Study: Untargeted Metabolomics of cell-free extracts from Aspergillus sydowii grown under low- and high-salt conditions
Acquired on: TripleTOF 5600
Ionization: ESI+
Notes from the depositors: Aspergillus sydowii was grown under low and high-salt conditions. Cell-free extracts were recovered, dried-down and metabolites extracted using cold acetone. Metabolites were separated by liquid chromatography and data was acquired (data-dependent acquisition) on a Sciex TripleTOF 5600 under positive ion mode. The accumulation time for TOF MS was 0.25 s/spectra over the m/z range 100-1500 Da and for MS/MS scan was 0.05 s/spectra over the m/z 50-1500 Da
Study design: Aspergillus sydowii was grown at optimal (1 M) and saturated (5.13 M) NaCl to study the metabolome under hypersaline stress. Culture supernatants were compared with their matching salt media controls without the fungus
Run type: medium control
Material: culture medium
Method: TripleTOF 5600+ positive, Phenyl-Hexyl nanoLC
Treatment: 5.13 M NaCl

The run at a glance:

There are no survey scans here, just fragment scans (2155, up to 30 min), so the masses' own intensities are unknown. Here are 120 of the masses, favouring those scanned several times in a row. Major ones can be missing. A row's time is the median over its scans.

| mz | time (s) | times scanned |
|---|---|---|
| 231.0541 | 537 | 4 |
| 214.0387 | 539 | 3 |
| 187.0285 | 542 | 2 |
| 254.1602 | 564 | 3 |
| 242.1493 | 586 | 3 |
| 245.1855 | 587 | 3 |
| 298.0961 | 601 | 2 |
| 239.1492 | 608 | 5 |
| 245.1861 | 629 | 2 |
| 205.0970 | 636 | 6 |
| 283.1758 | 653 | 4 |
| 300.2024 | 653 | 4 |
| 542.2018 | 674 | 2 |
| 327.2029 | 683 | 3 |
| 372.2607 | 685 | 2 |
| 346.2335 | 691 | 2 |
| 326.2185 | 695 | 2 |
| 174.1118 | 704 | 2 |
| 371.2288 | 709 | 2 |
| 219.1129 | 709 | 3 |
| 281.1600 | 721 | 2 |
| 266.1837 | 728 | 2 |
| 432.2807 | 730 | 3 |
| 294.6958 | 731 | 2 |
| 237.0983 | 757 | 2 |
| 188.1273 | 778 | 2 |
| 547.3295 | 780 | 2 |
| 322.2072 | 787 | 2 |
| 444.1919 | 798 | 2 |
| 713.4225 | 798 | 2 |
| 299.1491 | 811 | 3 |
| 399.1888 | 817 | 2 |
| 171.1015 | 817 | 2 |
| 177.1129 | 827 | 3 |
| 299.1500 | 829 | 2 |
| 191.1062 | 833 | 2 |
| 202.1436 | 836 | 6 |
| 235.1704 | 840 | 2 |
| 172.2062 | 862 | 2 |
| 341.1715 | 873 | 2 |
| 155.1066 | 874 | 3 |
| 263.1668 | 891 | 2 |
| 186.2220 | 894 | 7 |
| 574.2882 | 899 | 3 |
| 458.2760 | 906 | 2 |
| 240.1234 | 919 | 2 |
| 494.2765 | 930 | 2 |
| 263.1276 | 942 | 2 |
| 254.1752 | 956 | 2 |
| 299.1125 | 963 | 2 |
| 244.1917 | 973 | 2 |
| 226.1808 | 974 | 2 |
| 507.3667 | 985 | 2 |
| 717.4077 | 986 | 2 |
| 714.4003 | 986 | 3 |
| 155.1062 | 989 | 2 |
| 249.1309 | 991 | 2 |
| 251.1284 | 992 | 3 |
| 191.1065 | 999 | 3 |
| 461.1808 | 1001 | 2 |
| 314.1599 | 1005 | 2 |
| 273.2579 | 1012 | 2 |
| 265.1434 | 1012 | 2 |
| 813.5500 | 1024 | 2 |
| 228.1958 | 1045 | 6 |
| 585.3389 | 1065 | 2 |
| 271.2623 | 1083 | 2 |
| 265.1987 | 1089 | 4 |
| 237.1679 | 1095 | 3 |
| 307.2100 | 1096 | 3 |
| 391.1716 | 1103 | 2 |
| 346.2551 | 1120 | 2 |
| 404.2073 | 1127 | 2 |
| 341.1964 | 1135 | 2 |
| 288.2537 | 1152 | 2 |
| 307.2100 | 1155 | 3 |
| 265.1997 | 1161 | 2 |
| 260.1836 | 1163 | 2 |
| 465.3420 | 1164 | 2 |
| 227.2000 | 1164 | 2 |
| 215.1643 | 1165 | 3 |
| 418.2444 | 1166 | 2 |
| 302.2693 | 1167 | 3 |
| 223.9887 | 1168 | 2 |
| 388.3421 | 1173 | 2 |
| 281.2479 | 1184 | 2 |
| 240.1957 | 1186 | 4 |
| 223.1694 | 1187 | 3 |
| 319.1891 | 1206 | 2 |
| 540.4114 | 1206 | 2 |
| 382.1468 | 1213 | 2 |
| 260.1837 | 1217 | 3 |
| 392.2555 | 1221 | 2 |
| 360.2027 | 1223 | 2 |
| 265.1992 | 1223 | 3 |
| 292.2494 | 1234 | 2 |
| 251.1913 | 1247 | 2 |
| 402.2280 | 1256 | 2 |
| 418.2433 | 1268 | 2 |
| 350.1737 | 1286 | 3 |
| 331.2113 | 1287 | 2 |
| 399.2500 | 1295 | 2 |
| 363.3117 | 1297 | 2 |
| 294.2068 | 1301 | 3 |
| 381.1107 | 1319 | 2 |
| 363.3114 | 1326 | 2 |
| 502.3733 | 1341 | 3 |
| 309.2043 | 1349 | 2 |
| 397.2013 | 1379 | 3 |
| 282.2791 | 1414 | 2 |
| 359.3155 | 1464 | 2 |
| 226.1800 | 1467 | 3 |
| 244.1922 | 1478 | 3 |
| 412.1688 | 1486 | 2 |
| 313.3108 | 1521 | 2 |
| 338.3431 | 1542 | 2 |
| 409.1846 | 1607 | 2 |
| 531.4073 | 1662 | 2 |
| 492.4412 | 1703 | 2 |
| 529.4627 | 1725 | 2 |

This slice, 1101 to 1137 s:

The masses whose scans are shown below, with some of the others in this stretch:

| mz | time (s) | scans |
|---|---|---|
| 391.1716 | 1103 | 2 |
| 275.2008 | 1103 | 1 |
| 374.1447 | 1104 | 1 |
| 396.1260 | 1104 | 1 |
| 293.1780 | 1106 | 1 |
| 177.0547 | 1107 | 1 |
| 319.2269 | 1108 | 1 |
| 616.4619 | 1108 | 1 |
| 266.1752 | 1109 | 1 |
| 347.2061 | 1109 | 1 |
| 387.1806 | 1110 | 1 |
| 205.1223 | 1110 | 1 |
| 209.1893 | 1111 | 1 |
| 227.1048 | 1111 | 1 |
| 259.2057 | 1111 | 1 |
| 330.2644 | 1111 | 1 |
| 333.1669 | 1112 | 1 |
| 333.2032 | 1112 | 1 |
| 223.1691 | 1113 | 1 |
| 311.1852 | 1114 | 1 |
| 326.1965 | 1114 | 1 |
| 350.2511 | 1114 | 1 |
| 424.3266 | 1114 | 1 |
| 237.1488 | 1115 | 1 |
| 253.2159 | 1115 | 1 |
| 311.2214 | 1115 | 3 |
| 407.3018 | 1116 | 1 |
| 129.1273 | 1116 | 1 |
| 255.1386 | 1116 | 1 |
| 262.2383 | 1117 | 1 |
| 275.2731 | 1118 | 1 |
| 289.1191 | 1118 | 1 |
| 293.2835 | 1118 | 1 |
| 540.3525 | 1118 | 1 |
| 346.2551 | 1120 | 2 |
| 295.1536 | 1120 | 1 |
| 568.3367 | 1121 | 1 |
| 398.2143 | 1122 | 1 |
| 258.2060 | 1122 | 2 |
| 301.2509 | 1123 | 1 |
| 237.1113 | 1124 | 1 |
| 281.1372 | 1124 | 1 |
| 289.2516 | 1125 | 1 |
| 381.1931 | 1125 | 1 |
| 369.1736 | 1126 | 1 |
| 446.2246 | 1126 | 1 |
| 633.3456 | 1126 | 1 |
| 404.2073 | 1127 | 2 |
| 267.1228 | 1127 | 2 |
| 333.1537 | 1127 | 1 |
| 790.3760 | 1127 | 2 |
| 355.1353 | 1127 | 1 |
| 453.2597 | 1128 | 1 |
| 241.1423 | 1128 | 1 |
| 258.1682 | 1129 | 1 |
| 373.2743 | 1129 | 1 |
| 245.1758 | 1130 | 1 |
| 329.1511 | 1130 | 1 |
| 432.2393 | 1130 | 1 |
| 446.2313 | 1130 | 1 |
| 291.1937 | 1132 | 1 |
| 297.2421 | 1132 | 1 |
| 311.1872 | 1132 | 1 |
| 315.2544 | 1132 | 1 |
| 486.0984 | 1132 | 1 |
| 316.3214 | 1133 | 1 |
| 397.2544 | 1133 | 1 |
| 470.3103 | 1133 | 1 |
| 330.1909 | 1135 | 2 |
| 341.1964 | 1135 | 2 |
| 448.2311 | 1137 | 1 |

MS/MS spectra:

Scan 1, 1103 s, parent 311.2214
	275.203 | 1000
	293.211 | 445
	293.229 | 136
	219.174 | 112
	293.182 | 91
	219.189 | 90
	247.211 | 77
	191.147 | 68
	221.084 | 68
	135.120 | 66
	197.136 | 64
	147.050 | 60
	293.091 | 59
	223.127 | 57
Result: C18H31O4+; most likely C18H30O4 as [M+H]+. No structure assigned.
Fragment ions:
219.174 C15H23O+ (C3H8O3 lost)
275.203 C18H27O2+ (2 H2O lost)
293.211 C18H29O3+ (H2O lost)

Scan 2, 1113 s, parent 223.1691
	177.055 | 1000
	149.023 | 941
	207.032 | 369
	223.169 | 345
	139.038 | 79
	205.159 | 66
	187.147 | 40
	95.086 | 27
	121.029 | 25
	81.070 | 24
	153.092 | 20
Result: Best ion formula, uncertain: C14H23O2+. This scan alone may not settle the call. Much of the strong signal is not assigned to this ion.

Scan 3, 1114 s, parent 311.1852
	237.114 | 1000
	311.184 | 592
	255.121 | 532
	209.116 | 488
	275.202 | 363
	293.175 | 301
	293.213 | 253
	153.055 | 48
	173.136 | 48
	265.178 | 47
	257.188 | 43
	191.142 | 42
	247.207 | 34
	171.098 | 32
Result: Best ion formula, uncertain: C17H27O5+. This scan alone may not settle the call.

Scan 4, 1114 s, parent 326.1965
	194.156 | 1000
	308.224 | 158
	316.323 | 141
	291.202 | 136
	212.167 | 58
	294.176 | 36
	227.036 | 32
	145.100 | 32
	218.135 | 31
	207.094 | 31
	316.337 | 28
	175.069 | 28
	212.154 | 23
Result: Best ion formula, uncertain: C17H28NO5+. The call may need more than this one scan.
Fragment ions:
194.156 C12H20NO+

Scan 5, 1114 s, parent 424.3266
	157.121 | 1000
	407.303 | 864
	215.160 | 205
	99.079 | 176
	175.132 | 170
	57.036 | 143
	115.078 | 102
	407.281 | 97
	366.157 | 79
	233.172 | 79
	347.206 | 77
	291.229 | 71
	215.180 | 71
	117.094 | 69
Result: Ion formula C21H46NO7+; adduct and structure open. This scan alone may not settle the call.

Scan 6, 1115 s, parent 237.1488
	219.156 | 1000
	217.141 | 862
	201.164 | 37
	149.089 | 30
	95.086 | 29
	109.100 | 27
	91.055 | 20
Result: Best ion formula, uncertain: C14H21O3+. The call may need more than this one scan. Much of the strong signal is not assigned to this ion.

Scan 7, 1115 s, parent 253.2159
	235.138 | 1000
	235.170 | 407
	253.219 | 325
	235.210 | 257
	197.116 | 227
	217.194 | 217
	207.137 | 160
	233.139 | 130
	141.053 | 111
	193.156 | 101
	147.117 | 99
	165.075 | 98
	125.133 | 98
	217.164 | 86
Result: Best ion formula, uncertain: C16H29O2+.

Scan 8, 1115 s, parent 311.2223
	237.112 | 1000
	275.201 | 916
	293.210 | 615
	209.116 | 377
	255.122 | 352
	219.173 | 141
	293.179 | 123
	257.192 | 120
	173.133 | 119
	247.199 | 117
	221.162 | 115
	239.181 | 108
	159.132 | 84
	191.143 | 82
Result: C18H31O4+; most likely C18H30O4 as [M+H]+. No structure assigned.

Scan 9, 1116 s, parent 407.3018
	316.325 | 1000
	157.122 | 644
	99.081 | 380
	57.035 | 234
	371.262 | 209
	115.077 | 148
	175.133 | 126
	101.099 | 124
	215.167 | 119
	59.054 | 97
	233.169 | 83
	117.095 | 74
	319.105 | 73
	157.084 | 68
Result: Best ion formula, uncertain: C21H43O7+.

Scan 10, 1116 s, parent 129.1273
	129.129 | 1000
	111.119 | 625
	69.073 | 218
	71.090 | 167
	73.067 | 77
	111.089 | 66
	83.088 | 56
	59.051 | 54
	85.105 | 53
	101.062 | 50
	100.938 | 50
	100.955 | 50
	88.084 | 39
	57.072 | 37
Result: Best ion formula, uncertain: C8H17O+. Another ion of the same compound would help confirm this.

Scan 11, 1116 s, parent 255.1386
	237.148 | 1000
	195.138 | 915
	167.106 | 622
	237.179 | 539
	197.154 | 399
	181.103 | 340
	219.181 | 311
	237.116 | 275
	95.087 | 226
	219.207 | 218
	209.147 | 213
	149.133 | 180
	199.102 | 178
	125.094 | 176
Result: Low-mass fragments fit 149.133 C11H17+, 95.087 C7H11+. No formula scored well. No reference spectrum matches.

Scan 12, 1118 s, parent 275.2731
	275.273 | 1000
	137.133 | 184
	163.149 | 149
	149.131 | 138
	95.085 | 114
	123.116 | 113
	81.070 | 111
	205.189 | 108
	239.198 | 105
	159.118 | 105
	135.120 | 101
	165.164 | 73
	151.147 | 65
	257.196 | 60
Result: Ion formula C20H35+; adduct and structure open.

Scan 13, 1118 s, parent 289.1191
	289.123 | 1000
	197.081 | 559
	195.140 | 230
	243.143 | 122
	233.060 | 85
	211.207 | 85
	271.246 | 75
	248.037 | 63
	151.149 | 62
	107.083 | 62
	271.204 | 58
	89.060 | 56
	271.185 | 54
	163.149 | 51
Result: Low-mass fragments fit 163.149 C12H19+, 151.149 C11H19+, 89.060 C4H9O2+. Ranked ion formulas (unconfirmed): C13H22O5P+ 0.13. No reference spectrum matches.

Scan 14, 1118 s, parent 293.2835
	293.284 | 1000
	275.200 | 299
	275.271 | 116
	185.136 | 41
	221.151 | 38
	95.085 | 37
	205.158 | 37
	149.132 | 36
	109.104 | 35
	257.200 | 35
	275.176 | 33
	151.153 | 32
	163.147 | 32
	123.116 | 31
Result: Best ion formula, uncertain: C20H37O+.

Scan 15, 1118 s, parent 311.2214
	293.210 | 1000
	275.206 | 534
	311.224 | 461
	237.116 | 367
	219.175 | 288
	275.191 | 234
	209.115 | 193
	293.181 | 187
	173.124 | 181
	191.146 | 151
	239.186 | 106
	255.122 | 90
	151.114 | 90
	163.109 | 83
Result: C18H31O4+; most likely C18H30O4 as [M+H]+. No structure assigned.

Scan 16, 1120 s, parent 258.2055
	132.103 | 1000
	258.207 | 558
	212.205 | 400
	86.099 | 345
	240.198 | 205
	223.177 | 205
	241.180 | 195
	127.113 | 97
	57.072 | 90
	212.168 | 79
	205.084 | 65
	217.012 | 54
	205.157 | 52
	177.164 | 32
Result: Best ion formula, uncertain: C14H28NO3+. This scan alone may not settle the call.
Fragment ions:
127.113 C8H15O+
132.103 C6H14NO2+
240.198 C14H26NO2+ (H2O lost)
241.180 C14H25O3+ (NH3 lost)
258.207 C14H28NO3+ (precursor)

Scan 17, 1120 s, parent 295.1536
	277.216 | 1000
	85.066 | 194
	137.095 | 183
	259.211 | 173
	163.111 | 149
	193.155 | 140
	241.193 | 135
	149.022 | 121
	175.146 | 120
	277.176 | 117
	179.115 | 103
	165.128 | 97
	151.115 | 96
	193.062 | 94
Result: Losses from the precursor: C5H8O4 to 163.111. Low-mass fragments fit 85.066 C5H9O+. No formula scored well. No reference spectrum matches.

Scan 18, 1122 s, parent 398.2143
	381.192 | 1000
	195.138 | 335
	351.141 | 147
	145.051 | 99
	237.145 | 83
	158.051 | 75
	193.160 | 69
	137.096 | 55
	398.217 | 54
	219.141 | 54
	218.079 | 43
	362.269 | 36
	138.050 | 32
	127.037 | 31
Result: Best ion formula, uncertain: C20H32NO7+.
Fragment ions:
137.096 C9H13O+
145.051 C6H9O4+
193.160 C13H21O+
195.138 C12H19O2+
381.192 C20H29O7+ (NH3 lost)
398.217 C20H32NO7+ (precursor)

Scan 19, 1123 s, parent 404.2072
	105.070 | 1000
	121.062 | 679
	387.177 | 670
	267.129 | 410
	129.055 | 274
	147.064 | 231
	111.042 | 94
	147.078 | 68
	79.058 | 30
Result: Ion formula C22H30NO6+; adduct and structure open. This scan alone may not settle the call.
Fragment ions:
105.070 C8H9+
129.055 C6H9O3+
267.129 C17H17NO2+•

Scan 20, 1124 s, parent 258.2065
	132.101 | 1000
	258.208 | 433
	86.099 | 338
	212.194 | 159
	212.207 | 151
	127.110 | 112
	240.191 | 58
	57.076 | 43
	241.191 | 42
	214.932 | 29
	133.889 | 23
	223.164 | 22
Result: Best ion formula, uncertain: C14H28NO3+. This scan alone may not settle the call.
Fragment ions:
132.101 C6H14NO2+
258.208 C14H28NO3+ (precursor)

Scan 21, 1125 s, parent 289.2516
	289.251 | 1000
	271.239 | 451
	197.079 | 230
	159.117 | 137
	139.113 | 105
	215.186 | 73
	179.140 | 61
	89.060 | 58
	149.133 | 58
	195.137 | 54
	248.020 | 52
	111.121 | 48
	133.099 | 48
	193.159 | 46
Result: Low-mass fragments fit 159.117 C12H15+, 149.133 C11H17+, 89.060 C4H9O2+. No formula scored well. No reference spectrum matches.

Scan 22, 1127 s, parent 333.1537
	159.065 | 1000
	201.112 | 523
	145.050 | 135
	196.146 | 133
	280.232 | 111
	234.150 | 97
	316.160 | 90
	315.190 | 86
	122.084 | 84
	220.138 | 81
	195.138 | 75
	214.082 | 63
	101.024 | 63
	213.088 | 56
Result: Losses from the precursor: C5H8O4 to 201.112. Low-mass fragments fit 101.024 C4H5O3+. No formula scored well. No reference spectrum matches.

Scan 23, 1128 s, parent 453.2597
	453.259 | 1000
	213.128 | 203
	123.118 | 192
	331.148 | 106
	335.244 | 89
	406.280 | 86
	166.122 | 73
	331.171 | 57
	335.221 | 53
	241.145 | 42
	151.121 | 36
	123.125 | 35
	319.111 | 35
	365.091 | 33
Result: Low-mass fragments fit 123.118 C9H15+. No formula scored well. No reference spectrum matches.

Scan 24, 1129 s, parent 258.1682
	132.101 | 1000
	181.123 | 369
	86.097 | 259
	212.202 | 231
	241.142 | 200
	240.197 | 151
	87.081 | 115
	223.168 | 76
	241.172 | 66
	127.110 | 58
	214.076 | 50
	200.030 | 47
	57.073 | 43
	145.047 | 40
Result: Best ion formula, uncertain: C13H24NO4+. The call may need more than this one scan.

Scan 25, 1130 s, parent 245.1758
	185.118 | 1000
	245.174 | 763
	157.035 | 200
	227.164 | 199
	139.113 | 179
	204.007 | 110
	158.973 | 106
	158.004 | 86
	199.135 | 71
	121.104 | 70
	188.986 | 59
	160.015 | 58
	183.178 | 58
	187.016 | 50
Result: C13H25O4+; most likely C13H24O4 as [M+H]+. No structure assigned.
Fragment ions:
139.113 C9H15O+
185.118 C10H17O3+ (C3H8O lost)
227.164 C13H23O3+ (H2O lost)
245.174 C13H25O4+ (precursor)

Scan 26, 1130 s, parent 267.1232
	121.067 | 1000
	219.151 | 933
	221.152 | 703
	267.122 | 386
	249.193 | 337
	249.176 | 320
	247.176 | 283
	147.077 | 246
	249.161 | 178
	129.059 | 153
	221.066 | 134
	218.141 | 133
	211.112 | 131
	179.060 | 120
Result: Best ion formula, uncertain: C14H19O5+. Much of the strong signal is not assigned to this ion.

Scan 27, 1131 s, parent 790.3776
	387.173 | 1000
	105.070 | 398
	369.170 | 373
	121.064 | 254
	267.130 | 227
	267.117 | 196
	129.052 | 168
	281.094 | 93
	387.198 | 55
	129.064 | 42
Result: Best ion formula, uncertain: C44H56NO12+. Another ion of the same compound would help confirm this.
Fragment ions:
105.070 C8H9+
267.117 C21H15+
369.170 C22H25O5+
387.173 C29H23O+
387.198 C26H27O3+

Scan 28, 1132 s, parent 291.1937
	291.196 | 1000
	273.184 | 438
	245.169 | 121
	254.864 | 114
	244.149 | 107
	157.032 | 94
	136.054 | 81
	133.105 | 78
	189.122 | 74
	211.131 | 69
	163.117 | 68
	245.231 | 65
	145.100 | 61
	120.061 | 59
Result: Losses from the precursor: H2O to 273.184. Ranked ion formulas (unconfirmed): C18H27O3+ 0.32. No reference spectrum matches.

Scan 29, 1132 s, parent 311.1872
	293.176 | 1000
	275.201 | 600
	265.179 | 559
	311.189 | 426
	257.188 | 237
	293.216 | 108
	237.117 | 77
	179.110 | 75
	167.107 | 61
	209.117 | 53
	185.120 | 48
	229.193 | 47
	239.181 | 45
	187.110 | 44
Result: Best ion formula, uncertain: C17H27O5+. The call may need more than this one scan.
Fragment ions:
167.107 C10H15O2+
209.117 C12H17O3+
265.179 C16H25O3+ (CH2O2 lost)
293.176 C17H25O4+ (H2O lost)
311.189 C17H27O5+ (precursor)

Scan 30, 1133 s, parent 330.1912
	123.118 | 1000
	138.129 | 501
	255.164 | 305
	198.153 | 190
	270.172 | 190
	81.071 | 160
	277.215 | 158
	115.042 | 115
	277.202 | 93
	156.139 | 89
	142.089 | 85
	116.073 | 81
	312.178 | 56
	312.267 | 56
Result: Losses from the precursor: C2H4O2 to 270.172. Low-mass fragments fit 138.129 C9H16N+, 123.118 C9H15+, 81.071 C6H9+. No formula scored well. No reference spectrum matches.

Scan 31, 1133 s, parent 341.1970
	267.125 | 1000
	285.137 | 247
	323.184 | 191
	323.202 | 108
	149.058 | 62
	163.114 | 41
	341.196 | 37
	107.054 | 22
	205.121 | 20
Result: Ranked ion formulas (unconfirmed): C19H25N4O2+ 0.29. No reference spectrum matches.

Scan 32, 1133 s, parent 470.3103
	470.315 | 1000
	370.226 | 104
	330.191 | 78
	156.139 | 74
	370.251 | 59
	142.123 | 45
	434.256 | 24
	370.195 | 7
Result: Ranked ion formulas (unconfirmed): C25H44NO7+ 0.28. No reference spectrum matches.

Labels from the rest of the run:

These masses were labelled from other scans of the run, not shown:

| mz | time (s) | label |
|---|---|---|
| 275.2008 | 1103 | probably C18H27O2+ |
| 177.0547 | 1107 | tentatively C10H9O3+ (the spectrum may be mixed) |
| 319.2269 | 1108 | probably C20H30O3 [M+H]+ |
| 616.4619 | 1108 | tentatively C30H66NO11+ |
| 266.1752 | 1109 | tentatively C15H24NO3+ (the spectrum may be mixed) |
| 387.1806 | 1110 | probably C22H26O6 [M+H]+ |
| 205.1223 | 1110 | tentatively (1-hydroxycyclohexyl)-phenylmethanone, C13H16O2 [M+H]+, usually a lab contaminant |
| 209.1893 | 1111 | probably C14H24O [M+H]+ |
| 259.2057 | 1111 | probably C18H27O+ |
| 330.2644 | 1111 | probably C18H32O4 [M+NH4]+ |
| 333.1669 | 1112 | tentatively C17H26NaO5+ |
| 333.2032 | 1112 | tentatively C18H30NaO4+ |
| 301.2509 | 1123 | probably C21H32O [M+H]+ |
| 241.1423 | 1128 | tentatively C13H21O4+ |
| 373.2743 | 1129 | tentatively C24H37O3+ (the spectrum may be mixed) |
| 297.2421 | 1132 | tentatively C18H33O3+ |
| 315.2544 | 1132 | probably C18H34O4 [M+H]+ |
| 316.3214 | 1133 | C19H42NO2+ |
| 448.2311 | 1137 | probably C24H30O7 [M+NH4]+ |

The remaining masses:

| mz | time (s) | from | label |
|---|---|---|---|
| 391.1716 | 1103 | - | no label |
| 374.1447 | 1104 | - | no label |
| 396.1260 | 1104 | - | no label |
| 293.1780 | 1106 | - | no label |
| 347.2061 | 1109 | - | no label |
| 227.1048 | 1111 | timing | probably [M+Na]+ of the molecule that gives 205.1223 (tentatively (1-hydroxycyclohexyl)-phenylmethanone), usually a lab contaminant |
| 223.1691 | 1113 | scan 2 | tentatively C14H23O2+ (the spectrum may be mixed) |
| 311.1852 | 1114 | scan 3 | tentatively C17H27O5+ |
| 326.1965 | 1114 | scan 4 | tentatively C17H28NO5+ |
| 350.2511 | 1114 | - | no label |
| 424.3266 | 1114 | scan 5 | probably C21H46NO7+ |
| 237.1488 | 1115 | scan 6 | tentatively C14H21O3+ (the spectrum may be mixed) |
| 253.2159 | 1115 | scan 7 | tentatively C16H29O2+ |
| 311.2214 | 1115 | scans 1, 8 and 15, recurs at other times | probably C18H30O4 [M+H]+ (perhaps background, or a peak's tail) |
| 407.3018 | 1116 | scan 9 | tentatively C21H43O7+ |
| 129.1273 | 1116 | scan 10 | tentatively C8H17O+ |
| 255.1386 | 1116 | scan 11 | no label |
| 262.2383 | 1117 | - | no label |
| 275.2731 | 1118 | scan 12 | probably C20H35+ |
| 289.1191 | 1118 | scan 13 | no label |
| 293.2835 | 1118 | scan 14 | tentatively C20H37O+ |
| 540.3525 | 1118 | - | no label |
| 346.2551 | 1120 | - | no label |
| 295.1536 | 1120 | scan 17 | no label |
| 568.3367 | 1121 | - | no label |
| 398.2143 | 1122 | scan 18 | tentatively C20H32NO7+ |
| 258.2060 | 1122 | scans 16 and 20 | tentatively C14H28NO3+ |
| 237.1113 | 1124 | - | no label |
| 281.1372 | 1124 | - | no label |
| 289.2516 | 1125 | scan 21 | no label |
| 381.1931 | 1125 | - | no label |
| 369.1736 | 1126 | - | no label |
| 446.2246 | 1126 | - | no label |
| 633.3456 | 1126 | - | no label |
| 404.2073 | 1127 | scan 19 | probably C22H30NO6+ |
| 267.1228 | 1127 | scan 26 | tentatively C14H19O5+ (the spectrum may be mixed) |
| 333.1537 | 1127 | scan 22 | no label |
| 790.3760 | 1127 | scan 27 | tentatively C44H56NO12+ |
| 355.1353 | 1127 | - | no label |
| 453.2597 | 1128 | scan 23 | no label |
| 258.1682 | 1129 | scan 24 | tentatively C13H24NO4+ |
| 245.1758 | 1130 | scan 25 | probably C13H24O4 [M+H]+ |
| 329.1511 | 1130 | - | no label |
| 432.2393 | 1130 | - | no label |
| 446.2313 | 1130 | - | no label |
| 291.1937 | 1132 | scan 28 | no label |
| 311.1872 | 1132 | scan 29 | tentatively C17H27O5+ |
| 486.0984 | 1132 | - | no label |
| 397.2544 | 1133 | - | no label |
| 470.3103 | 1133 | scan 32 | no label |
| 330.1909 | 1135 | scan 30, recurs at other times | no label (perhaps background, or a peak's tail) |
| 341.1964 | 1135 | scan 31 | no label |

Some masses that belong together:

- At 1110 s, 2 masses probably come from one molecule, tentatively (1-hydroxycyclohexyl)-phenylmethanone (C13H16O2), usually a lab contaminant: 205.1223 [M+H]+ and 227.1048 [M+Na]+.